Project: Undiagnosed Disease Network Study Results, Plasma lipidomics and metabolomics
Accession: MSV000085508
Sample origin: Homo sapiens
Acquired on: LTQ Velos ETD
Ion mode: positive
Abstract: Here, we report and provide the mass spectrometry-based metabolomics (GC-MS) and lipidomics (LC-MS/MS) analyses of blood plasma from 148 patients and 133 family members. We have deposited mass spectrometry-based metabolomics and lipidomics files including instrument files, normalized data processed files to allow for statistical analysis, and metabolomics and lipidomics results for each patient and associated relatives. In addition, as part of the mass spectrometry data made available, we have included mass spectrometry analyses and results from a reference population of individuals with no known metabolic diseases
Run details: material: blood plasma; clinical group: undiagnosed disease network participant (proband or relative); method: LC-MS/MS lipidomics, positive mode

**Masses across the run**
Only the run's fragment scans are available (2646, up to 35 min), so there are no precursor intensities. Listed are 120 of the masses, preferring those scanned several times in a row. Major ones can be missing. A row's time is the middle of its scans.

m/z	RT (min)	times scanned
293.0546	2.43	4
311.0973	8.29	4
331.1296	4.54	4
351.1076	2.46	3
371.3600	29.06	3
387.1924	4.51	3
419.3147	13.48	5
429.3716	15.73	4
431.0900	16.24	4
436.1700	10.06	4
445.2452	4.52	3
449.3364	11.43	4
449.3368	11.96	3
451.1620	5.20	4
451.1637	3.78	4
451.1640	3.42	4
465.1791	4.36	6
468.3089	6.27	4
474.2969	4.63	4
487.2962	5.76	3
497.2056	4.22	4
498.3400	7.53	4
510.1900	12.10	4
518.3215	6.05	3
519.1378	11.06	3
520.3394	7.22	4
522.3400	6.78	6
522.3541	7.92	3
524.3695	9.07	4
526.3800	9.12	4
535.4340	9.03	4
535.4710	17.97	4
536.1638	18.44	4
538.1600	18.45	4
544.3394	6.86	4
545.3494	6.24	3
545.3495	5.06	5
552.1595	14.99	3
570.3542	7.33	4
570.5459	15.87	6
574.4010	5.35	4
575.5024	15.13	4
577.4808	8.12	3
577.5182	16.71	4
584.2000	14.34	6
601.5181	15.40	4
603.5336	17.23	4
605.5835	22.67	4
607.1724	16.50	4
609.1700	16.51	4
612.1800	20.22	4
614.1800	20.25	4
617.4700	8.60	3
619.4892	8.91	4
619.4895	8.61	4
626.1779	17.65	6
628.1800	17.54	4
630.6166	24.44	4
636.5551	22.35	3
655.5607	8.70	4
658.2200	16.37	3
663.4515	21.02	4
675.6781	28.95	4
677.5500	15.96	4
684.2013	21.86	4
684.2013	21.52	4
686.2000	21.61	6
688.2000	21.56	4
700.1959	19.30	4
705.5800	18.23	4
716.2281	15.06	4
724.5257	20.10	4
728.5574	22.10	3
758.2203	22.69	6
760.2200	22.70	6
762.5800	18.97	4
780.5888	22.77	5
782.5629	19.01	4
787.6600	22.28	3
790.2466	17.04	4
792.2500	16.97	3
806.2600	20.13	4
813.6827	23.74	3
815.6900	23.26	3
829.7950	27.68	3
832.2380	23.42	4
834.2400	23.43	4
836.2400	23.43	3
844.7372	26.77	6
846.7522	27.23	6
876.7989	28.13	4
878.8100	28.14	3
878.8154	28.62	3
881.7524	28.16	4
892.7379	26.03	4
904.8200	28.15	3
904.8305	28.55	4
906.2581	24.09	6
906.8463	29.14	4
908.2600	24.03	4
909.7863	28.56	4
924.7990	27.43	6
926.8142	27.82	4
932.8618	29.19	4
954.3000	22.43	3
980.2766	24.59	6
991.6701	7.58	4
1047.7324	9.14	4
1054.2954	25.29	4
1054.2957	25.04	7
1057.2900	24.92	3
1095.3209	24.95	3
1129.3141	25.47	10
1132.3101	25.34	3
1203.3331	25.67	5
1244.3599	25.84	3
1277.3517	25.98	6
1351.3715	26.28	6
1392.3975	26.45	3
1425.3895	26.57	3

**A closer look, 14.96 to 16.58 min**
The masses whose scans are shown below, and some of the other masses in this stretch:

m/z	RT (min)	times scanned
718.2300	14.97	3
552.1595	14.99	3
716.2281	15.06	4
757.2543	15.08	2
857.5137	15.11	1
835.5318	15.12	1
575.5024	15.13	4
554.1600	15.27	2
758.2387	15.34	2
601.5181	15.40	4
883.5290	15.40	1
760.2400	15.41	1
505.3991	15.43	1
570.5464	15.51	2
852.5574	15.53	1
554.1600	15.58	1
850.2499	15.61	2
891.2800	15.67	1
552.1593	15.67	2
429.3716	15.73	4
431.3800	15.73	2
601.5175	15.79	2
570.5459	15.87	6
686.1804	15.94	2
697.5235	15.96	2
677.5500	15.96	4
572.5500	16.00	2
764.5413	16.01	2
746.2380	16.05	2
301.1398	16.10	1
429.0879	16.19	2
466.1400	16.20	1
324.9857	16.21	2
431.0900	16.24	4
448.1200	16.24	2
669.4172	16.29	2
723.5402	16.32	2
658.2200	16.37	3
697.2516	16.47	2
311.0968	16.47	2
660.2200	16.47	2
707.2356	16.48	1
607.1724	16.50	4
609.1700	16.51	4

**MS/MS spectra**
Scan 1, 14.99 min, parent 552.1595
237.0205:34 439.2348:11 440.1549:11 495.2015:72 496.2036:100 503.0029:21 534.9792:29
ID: Likely siloxane background ion. This scan alone may not settle the call.

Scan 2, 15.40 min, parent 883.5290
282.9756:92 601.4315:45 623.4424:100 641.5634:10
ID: Probably PI 36:3, C45H81O13P, as [M+Na]+. This scan alone may not settle the call.
Assigned peaks: 601.4315 = C33H61O9+

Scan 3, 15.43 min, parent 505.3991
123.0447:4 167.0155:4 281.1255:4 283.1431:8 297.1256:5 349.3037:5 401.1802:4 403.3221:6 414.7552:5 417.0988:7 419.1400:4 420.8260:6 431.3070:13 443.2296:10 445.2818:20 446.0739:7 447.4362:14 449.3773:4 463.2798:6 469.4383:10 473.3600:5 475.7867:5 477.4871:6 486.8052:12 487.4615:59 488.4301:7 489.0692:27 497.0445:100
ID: Tentative composition C30H53N2O4+. This scan alone may not settle the call. Some main peaks are unassigned, so the spectrum may be mixed.

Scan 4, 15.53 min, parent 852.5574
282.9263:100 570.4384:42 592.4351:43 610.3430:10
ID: Tentative composition C43H83NO13P+. Another ion of the same compound would help confirm this. Some main peaks are unassigned, so the spectrum may be mixed.

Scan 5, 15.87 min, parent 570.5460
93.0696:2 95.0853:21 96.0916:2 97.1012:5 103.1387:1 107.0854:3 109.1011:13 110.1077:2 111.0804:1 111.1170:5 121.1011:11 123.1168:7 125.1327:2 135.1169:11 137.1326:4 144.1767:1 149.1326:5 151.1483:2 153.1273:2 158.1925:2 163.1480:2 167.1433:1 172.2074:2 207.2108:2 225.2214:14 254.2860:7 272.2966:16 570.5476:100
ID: By mass alone: 163.1480 C12H19+, 153.1273 C10H17O+, 151.1483 C11H19+, 149.1326 C11H17+, 137.1326 C10H17+, 135.1169 C10H15+, 125.1327 C9H17+, 123.1168 C9H15+, 121.1011 C9H13+, 111.1170 C8H15+, 109.1011 C8H13+, 107.0854 C8H11+, 97.1012 C7H13+, 95.0853 C7H11+, 93.0696 C7H9+.

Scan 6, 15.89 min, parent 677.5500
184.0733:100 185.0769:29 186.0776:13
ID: Likely inorganic or metal-containing ion. This scan alone may not settle the call.

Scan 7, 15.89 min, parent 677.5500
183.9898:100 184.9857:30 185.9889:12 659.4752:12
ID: Likely inorganic or metal-containing ion. This scan alone may not settle the call.

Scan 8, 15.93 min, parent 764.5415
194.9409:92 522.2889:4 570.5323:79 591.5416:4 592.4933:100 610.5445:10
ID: Tentative composition C40H79NO10P+. This scan alone may not settle the call.

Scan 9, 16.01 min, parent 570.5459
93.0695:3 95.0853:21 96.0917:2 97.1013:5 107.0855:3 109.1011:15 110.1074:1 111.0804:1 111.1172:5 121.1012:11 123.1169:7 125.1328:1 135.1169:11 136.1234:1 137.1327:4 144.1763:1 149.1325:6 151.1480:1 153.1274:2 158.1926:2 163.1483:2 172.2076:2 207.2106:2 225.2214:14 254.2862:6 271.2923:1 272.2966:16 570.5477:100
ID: By mass alone: 163.1483 C12H19+, 153.1274 C10H17O+, 151.1480 C11H19+, 149.1325 C11H17+, 137.1327 C10H17+, 135.1169 C10H15+, 125.1328 C9H17+, 123.1169 C9H15+, 121.1012 C9H13+, 111.1172 C8H15+, 109.1011 C8H13+, 107.0855 C8H11+, 97.1013 C7H13+, 95.0853 C7H11+, 93.0695 C7H9+.

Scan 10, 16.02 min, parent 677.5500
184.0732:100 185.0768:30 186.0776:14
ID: Likely inorganic or metal-containing ion. This scan alone may not settle the call.

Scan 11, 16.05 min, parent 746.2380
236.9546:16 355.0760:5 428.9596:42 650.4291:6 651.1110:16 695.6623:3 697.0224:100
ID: Likely siloxane background ion. This scan alone may not settle the call.

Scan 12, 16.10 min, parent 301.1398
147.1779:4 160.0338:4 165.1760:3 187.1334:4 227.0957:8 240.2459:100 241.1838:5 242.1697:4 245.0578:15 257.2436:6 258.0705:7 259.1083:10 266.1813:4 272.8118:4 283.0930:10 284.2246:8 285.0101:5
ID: Composition C16H22NaO4+; not identified further. Another ion of the same compound would help confirm this.

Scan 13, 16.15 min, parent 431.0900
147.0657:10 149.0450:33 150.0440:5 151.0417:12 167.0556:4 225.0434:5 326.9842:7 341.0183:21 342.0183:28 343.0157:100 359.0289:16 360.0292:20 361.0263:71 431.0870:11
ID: Likely inorganic or metal-containing ion. This scan alone may not settle the call.

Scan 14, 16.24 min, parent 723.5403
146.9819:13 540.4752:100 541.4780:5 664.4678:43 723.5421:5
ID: Tentatively the lipid SM 34:2;O2 (C39H77N2O6P, [M+Na]+).
Assigned peaks: 146.9819 = C2H5NaO4P+; 664.4678 = C36H68NNaO6P+ (C3H9N lost); 723.5421 = precursor

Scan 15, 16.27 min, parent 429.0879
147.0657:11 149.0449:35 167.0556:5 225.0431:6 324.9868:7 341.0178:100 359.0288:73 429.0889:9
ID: Likely siloxane background ion.

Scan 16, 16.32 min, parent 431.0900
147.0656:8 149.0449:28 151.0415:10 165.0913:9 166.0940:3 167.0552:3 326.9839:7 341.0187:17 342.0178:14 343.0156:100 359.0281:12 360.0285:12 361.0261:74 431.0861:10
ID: Likely inorganic or metal-containing ion. This scan alone may not settle the call.

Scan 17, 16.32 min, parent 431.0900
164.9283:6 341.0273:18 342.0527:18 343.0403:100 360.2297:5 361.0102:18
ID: Likely inorganic or metal-containing ion. This scan alone may not settle the call.

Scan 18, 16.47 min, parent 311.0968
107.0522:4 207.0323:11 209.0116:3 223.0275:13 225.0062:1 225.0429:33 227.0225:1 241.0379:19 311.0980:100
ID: Likely siloxane background ion.

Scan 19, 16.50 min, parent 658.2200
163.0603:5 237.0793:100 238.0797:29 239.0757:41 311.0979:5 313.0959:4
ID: By mass alone: 163.0603 C6H11O5+. Candidate ion formulas, none certain: C29H37N3NaO13+ 0.41.

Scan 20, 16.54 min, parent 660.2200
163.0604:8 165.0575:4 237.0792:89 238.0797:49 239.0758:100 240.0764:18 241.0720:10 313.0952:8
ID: Candidate ion formulas, none certain: C31H38N3O11S+ 0.09.

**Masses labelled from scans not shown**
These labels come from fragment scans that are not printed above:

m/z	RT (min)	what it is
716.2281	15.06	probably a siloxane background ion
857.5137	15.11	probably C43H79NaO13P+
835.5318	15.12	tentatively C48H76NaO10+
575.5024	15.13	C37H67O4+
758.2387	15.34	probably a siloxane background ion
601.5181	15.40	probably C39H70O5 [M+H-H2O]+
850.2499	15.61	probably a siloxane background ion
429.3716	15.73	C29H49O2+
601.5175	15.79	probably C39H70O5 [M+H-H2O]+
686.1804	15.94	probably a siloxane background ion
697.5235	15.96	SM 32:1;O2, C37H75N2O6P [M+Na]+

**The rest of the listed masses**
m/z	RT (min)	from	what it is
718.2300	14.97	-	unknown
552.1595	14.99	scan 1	probably a siloxane background ion
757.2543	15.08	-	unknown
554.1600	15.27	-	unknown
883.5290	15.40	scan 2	likely PI 36:3, C45H81O13P [M+Na]+
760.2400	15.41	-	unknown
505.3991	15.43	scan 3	tentatively C30H53N2O4+ (the spectrum may be mixed)
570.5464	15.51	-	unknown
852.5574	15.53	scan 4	tentatively C43H83NO13P+ (the spectrum may be mixed)
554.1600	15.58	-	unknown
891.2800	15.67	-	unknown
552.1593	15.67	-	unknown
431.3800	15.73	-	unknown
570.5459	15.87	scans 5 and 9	unknown
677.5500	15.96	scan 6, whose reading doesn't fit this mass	unknown
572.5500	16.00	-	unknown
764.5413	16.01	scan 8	tentatively C40H79NO10P+
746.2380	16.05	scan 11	probably a siloxane background ion
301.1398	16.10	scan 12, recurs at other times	probably C16H22NaO4+ (perhaps background, or a peak's tail)
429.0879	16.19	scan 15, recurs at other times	probably a siloxane background ion (perhaps background, or a peak's tail)
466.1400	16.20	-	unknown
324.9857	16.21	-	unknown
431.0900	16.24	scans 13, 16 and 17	probably an inorganic or metal-containing ion
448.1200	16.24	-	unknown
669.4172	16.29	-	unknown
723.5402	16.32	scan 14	tentatively SM 34:2;O2, C39H77N2O6P [M+Na]+
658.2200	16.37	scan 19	unknown
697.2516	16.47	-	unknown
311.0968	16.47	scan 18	probably a siloxane background ion
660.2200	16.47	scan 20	unknown
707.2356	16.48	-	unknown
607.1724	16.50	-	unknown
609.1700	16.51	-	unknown